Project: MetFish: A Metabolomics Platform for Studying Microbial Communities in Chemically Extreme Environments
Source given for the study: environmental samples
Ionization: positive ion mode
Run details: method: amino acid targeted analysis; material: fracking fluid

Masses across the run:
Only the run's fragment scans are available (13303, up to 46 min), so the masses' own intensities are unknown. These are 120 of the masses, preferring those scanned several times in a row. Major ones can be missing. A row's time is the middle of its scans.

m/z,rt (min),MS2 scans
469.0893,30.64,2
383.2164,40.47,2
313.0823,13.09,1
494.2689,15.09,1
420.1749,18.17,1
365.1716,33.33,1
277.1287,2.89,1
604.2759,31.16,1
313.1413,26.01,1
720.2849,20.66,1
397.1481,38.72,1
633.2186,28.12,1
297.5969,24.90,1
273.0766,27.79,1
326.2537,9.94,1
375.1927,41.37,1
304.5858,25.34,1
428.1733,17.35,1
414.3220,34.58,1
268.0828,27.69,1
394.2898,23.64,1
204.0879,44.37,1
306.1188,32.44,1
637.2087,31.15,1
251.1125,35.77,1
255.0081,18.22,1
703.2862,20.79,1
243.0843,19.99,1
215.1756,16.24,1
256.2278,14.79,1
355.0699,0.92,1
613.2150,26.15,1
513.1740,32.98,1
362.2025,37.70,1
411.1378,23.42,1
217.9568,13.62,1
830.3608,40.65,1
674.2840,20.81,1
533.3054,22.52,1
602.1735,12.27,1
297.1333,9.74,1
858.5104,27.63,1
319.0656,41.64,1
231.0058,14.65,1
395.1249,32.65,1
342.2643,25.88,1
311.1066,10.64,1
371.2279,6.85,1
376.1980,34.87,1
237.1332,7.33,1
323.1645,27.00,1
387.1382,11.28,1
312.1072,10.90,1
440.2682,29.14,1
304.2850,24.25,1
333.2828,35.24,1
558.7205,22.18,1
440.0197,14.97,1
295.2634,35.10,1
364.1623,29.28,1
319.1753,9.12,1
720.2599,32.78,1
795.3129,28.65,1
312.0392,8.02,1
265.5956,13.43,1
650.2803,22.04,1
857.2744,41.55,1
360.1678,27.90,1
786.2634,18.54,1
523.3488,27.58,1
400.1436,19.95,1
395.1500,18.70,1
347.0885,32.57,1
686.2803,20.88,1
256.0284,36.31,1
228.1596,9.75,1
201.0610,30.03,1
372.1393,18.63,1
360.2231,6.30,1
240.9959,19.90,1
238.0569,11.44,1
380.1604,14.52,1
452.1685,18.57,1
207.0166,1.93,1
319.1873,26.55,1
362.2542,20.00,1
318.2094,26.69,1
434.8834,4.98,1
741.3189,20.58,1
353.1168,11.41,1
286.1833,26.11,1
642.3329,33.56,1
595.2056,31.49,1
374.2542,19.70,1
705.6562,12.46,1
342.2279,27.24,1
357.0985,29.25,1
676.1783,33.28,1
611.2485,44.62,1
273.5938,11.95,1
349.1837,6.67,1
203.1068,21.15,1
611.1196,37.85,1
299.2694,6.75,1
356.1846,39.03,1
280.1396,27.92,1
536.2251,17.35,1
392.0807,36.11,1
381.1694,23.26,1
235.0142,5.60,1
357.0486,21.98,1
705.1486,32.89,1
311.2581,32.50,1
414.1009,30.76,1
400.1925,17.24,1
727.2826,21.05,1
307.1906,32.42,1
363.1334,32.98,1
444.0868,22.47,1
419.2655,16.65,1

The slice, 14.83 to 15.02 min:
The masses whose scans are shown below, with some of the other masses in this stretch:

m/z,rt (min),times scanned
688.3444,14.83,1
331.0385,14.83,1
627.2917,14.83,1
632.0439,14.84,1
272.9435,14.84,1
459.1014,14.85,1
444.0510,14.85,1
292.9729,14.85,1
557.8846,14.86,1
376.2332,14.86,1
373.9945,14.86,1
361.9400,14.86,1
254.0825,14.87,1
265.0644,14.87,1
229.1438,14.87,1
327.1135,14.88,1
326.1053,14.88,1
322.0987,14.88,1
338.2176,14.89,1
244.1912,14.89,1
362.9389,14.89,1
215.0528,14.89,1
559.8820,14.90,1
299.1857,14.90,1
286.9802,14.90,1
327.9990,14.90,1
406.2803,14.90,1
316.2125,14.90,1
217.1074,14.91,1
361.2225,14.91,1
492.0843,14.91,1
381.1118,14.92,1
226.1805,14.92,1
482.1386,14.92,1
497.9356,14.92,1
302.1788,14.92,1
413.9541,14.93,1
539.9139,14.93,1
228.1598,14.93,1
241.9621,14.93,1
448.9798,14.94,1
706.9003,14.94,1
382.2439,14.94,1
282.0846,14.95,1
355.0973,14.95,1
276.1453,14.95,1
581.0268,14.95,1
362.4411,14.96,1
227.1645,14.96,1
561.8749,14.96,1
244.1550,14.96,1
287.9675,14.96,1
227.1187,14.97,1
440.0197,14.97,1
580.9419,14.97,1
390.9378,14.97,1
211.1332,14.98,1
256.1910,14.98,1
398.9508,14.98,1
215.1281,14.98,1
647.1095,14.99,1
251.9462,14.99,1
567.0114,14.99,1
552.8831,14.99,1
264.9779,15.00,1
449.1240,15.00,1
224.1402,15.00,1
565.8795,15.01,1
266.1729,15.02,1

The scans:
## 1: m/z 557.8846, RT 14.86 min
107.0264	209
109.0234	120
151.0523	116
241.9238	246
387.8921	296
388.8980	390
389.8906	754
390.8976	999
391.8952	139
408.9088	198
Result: Likely inorganic or metal-containing ion.

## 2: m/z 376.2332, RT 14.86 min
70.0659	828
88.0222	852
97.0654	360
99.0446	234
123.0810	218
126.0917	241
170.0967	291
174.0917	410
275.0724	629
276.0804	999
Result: Tentative composition C18H34NO7+. This spectrum alone may not be enough to confirm it.
Peak formulas, by exact mass:
  97.0654 C6H9O+
  99.0446 C5H7O2+
  123.0810 C8H11O+

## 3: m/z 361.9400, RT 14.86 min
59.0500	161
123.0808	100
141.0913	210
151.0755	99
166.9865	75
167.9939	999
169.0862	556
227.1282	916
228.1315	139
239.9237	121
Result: Fragments with one fitting formula: 123.0808 C8H11O+, 59.0500 C3H7O+. No confident formula. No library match.

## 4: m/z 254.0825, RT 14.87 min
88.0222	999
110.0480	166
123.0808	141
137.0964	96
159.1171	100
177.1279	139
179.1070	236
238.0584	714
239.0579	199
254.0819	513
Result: No confident formula. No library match.

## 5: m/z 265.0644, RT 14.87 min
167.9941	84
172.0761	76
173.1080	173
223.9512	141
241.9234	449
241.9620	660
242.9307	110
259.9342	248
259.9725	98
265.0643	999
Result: Fragments with one fitting formula: 173.1080 C11H13N2+. No confident formula. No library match.

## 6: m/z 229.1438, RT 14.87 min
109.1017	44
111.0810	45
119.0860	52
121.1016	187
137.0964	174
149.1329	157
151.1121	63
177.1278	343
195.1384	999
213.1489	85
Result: Ion formula C12H21O4+; adduct and structure open.

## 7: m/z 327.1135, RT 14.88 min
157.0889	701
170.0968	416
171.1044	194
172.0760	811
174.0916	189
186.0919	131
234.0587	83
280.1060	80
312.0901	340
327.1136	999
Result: No confident formula. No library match.

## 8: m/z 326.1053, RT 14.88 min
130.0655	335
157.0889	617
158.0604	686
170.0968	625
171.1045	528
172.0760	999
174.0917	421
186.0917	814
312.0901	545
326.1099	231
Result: Likely formula C15H19NO5S ([M+H]+, ion C15H20NO5S+).
Possible structures for C15H19NO5S [M+H]+ (probability):
  0.13 CN(C)c1cccc2c(S(=O)(=O)OCC(O)CO)cccc12 (in silico)
  0.87 other
Peak formulas, by exact mass:
  130.0655 C9H8N+
  157.0889 C11H11N+•
  158.0604 C10H8NO+
  172.0760 C11H10NO+
  186.0917 C12H12NO+
  326.1099 precursor

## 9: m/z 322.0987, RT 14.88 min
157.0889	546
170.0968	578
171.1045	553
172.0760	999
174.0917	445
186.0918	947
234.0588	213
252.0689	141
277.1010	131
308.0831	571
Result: No confident formula. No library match.

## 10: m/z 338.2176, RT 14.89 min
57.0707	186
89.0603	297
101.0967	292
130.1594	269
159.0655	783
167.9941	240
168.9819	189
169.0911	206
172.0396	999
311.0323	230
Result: Fragments with one fitting formula: 130.1594 C8H20N+, 101.0967 C6H13O+, 89.0603 C4H9O2+, 57.0707 C4H9+. No confident formula. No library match.

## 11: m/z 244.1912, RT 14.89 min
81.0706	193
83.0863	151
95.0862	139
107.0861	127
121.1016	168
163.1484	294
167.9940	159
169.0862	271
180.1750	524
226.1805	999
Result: Likely formula C13H25NO3 ([M+H]+, ion C13H26NO3+). Likely class: Fatty Acyls.
Possible structures for C13H25NO3 [M+H]+ (probability):
  0.21 13-amino-13-oxotridecanoic acid, NC(=O)CCCCCCCCCCCC(=O)O (in silico)
  0.79 other
Peak formulas, by exact mass:
  81.0706 C6H9+
  83.0863 C6H11+
  95.0862 C7H11+
  107.0861 C8H11+
  121.1016 C9H13+
  163.1484 C12H19+
  180.1750 C12H22N+ (CH2O2 + H2O lost)
  226.1805 C13H24NO2+ (H2O lost)

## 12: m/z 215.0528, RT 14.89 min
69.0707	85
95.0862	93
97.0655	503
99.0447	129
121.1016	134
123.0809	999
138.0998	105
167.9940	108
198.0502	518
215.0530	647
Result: Tentative composition C7H12NaO6+. This spectrum alone may not be enough to confirm it.

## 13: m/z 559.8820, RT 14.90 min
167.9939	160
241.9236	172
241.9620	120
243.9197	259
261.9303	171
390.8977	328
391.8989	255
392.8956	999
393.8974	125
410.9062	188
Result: Likely inorganic or metal-containing ion.

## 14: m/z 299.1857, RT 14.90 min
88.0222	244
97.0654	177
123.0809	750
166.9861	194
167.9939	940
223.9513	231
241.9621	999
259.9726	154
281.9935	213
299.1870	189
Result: Tentative composition C16H27O5+. Some main peaks are unassigned, so the spectrum may be mixed.

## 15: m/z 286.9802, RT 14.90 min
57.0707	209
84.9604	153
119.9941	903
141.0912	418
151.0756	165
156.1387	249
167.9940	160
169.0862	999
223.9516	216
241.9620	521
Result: Fragments with one fitting formula: 57.0707 C4H9+. No confident formula. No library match.

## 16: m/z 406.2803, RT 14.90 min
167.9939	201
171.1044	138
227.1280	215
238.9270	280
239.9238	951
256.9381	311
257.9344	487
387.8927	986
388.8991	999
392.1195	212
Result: No confident formula. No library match.

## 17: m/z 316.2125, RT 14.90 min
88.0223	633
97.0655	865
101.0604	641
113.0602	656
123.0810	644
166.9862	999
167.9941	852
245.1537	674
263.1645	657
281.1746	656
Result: Ion formula C16H30NO5+; adduct and structure open.
Peak formulas, by exact mass:
  97.0655 C6H9O+
  101.0604 C5H9O2+
  113.0602 C6H9O2+
  123.0810 C8H11O+
  263.1645 C16H23O3+ (2 H2O + NH3 lost)

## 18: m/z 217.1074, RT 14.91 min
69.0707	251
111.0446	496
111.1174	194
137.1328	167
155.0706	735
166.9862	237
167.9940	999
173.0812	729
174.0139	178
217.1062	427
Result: Tentative composition C10H17O5+.
Peak formulas, by exact mass:
  69.0707 C5H9+
  111.0446 C6H7O2+
  111.1174 C8H15+
  155.0706 C8H11O3+ (C2H6O2 lost)
  173.0812 C8H13O4+ (C2H4O lost)
  217.1062 precursor

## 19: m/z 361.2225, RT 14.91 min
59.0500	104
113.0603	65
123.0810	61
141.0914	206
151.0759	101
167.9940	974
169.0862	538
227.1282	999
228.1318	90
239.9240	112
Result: Tentative composition C18H33O7+.
Peak formulas, by exact mass:
  59.0500 C3H7O+
  113.0603 C6H9O2+
  123.0810 C8H11O+
  141.0914 C8H13O2+
  151.0759 C9H11O2+
  169.0862 C9H13O3+
  227.1282 C12H19O4+

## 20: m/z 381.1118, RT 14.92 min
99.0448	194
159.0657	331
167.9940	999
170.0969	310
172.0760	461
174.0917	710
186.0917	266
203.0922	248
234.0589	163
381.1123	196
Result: Likely formula C17H20N2O6S ([M+H]+, ion C17H21N2O6S+).
Possible structures for C17H20N2O6S [M+H]+ (probability):
  0.30 CN(C)c1cccc2c(S(=O)(=O)NC(CCC(=O)O)C(=O)O)cccc12
  0.10 CC(=O)NC(CS(=O)C1CC(=O)N(c2ccc(C)cc2C)C1=O)C(=O)O (in silico)
  0.60 other
Peak formulas, by exact mass:
  99.0448 C5H7O2+
  159.0657 C7H11O4+
  172.0760 C11H10NO+
  186.0917 C12H12NO+
  203.0922 C9H15O5+
  234.0589 C12H12NO2S+
  381.1123 precursor

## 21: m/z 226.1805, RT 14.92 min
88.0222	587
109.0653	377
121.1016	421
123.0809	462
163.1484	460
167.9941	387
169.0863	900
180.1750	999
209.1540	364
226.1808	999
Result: Ion formula C13H24NO2+; adduct and structure open.
Peak formulas, by exact mass:
  109.0653 C7H9O+
  121.1016 C9H13+
  123.0809 C8H11O+
  163.1484 C12H19+ (CH5NO2 lost)
  180.1750 C12H22N+ (CH2O2 lost)
  209.1540 C13H21O2+ (NH3 lost)
  226.1808 precursor

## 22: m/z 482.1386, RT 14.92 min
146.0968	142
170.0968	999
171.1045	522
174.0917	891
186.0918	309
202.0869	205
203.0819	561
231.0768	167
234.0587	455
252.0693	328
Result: Fragments with one fitting formula: 146.0968 C10H12N+. Tentative formulas, best first: C24H24N3O6S+ 0.33. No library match.

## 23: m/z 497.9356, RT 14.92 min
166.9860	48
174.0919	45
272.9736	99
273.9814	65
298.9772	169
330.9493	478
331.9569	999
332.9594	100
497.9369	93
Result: Likely inorganic or metal-containing ion.

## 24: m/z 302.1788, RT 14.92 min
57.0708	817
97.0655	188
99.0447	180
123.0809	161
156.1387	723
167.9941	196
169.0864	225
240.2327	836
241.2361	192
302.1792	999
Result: Fragments with one fitting formula: 123.0809 C8H11O+, 99.0447 C5H7O2+, 97.0655 C6H9O+, 57.0708 C4H9+. No confident formula. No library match.

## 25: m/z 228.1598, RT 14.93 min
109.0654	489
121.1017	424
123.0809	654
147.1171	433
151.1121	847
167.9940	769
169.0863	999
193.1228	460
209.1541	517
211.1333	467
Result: Likely formula C12H18O3 ([M+NH4]+, ion C12H22NO3+).
Peak formulas, by exact mass:
  109.0654 C7H9O+
  121.1017 C9H13+
  123.0809 C8H11O+
  147.1171 C11H15+
  151.1121 C10H15O+ (C2H7NO2 lost)
  169.0863 C9H13O3+ (C3H9N lost)
  193.1228 C12H17O2+ (H2O + NH3 lost)
  211.1333 C12H19O3+ (NH3 lost)

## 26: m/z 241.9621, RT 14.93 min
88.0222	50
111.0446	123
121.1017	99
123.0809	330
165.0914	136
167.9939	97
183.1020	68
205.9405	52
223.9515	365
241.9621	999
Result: Precursor loses H2O to 223.9515. No confident formula. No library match.

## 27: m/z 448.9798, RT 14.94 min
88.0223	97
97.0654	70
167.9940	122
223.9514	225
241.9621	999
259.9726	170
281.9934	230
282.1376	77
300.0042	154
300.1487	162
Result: Fragments with one fitting formula: 97.0654 C6H9O+. No confident formula. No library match.

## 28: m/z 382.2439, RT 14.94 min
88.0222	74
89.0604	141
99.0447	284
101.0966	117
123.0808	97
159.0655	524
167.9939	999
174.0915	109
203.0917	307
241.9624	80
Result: Tentative composition C17H36NO8+.
Peak formulas, by exact mass:
  89.0604 C4H9O2+
  99.0447 C5H7O2+
  101.0966 C6H13O+
  123.0808 C8H11O+
  159.0655 C7H11O4+
  203.0917 C9H15O5+

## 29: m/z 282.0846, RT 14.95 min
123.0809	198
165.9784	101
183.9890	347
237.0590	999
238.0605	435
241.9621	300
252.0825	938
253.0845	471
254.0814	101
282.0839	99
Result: Fragments with one fitting formula: 123.0809 C8H11O+. No confident formula. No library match.

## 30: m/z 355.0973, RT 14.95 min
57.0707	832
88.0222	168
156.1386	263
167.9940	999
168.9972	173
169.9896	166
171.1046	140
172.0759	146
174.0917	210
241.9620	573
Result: Fragments with one fitting formula: 57.0707 C4H9+. No confident formula. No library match.

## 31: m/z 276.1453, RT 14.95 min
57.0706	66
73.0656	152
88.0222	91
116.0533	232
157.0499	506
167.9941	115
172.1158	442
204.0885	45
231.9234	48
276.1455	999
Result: Precursor loses C8H13NO5 to 73.0656. Fragments with one fitting formula: 73.0656 C4H9O+, 57.0706 C4H9+. No confident formula. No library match.

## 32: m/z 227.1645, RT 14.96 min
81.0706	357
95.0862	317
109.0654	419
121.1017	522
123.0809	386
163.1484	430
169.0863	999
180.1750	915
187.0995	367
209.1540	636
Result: Likely formula C13H22O3 ([M+H]+, ion C13H23O3+).
Peak formulas, by exact mass:
  81.0706 C6H9+
  95.0862 C7H11+
  109.0654 C7H9O+
  121.1017 C9H13+
  123.0809 C8H11O+
  163.1484 C12H19+ (CH2O2 + H2O lost)
  169.0863 C9H13O3+ (C4H10 lost)
  209.1540 C13H21O2+ (H2O lost)

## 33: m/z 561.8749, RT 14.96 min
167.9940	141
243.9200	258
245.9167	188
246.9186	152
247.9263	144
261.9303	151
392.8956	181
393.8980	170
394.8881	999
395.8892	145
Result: Likely inorganic or metal-containing ion.

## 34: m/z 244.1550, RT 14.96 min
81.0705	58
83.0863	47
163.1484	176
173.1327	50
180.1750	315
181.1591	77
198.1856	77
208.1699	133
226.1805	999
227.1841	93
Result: Fragments with one fitting formula: 81.0705 C6H9+. No confident formula. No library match.

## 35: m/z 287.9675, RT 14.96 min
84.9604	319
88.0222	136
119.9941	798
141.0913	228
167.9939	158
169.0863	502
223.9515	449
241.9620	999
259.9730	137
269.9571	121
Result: Precursor loses H2O to 269.9571, CO to 259.9730, CH2O2 to 241.9620, CH2O2 + H2O to 223.9515. No confident formula. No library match.

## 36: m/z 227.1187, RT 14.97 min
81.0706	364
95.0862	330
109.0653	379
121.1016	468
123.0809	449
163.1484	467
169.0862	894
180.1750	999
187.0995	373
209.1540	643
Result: Fragments with one fitting formula: 163.1484 C12H19+, 123.0809 C8H11O+, 121.1016 C9H13+, 109.0653 C7H9O+, 95.0862 C7H11+, 81.0706 C6H9+. No confident formula. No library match.

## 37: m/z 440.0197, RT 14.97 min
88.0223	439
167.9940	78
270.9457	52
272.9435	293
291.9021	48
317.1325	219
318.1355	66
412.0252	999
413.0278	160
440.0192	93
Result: Precursor loses CO to 412.0252. Tentative formulas, best first: C14H15N3NaO8S2+ 0.11. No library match.

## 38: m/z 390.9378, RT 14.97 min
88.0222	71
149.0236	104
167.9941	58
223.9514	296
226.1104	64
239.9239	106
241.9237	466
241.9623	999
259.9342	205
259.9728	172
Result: Likely inorganic or metal-containing ion.

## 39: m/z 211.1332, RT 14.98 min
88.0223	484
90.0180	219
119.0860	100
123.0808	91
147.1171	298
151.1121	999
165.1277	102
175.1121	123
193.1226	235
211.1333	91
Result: Ion formula C12H19O3+; adduct and structure open.
Peak formulas, by exact mass:
  119.0860 C9H11+ (C3H8O3 lost)
  123.0808 C8H11O+ (C4H8O2 lost)
  147.1171 C11H15+ (CH2O2 + H2O lost)
  151.1121 C10H15O+ (C2H4O2 lost)
  165.1277 C11H17O+ (CH2O2 lost)
  175.1121 C12H15O+ (2 H2O lost)
  193.1226 C12H17O2+ (H2O lost)
  211.1333 precursor

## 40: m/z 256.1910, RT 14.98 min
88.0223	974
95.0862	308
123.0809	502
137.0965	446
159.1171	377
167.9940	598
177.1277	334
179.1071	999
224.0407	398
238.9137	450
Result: Tentative composition C14H26NO3+.
Peak formulas, by exact mass:
  95.0862 C7H11+
  123.0809 C8H11O+
  137.0965 C9H13O+
  159.1171 C12H15+
  177.1277 C12H17O+
  179.1071 C11H15O2+

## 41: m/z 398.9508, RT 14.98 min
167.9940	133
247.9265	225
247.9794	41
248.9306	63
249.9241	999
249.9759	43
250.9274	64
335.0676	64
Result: Likely inorganic or metal-containing ion.

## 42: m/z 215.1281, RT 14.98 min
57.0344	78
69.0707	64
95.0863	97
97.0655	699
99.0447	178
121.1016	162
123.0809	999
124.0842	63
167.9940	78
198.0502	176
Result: Likely formula C11H18O4 ([M+H]+, ion C11H19O4+).
Peak formulas, by exact mass:
  57.0344 C3H5O+
  69.0707 C5H9+
  95.0863 C7H11+
  97.0655 C6H9O+
  99.0447 C5H7O2+
  121.1016 C9H13+ (C2H6O4 lost)
  123.0809 C8H11O+ (C3H8O3 lost)

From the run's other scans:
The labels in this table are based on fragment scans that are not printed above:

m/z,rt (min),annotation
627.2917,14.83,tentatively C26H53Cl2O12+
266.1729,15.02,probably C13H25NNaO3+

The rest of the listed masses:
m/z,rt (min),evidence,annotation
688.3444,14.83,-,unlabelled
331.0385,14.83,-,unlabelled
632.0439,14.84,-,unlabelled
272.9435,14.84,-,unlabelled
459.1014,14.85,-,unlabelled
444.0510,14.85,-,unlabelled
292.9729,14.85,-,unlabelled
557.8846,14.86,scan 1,probably an inorganic or metal-containing ion
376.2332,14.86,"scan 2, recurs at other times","tentatively C18H34NO7+ (perhaps background, or a peak's tail)"
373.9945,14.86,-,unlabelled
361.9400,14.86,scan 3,unlabelled
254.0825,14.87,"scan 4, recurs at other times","unlabelled (perhaps background, or a peak's tail)"
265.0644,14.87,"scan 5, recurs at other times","unlabelled (perhaps background, or a peak's tail)"
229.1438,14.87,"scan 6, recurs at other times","probably C12H21O4+ (perhaps background, or a peak's tail)"
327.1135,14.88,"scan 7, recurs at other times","unlabelled (perhaps background, or a peak's tail)"
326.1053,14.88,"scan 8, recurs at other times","probably C15H19NO5S [M+H]+ (perhaps background, or a peak's tail)"
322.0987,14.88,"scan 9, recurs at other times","unlabelled (perhaps background, or a peak's tail)"
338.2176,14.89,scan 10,unlabelled
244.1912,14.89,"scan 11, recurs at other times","probably C13H25NO3 [M+H]+ (perhaps background, or a peak's tail)"
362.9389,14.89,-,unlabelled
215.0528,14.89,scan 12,tentatively C7H12NaO6+
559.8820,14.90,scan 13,probably an inorganic or metal-containing ion
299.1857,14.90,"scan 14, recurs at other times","tentatively C16H27O5+ (the spectrum may be mixed) (perhaps background, or a peak's tail)"
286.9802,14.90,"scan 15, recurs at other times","unlabelled (perhaps background, or a peak's tail)"
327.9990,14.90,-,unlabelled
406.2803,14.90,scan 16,unlabelled
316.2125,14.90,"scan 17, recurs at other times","C16H30NO5+ (perhaps background, or a peak's tail)"
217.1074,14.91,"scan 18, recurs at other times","tentatively C10H17O5+ (perhaps background, or a peak's tail)"
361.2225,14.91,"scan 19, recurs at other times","tentatively C18H33O7+ (perhaps background, or a peak's tail)"
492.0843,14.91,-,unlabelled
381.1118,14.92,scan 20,probably C17H20N2O6S [M+H]+
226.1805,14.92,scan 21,C13H24NO2+
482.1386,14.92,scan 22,unlabelled
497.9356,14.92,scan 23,probably an inorganic or metal-containing ion
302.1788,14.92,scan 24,unlabelled
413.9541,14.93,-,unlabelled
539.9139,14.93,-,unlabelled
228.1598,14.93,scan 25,probably C12H18O3 [M+NH4]+
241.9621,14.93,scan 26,unlabelled
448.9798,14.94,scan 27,unlabelled
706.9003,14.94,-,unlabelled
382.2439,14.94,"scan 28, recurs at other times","tentatively C17H36NO8+ (perhaps background, or a peak's tail)"
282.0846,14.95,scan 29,unlabelled
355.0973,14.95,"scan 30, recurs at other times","unlabelled (perhaps background, or a peak's tail)"
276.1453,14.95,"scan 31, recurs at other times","unlabelled (perhaps background, or a peak's tail)"
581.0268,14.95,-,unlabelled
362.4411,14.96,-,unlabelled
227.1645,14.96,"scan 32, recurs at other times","probably C13H22O3 [M+H]+ (perhaps background, or a peak's tail)"
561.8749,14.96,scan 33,probably an inorganic or metal-containing ion
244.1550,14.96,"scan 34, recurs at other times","unlabelled (perhaps background, or a peak's tail)"
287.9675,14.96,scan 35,unlabelled
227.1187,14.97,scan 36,unlabelled
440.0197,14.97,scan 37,unlabelled
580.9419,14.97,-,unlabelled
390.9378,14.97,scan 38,probably an inorganic or metal-containing ion
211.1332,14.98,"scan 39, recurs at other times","C12H19O3+ (perhaps background, or a peak's tail)"
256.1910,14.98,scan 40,tentatively C14H26NO3+
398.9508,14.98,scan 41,probably an inorganic or metal-containing ion
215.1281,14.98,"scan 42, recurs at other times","probably C11H18O4 [M+H]+ (perhaps background, or a peak's tail)"
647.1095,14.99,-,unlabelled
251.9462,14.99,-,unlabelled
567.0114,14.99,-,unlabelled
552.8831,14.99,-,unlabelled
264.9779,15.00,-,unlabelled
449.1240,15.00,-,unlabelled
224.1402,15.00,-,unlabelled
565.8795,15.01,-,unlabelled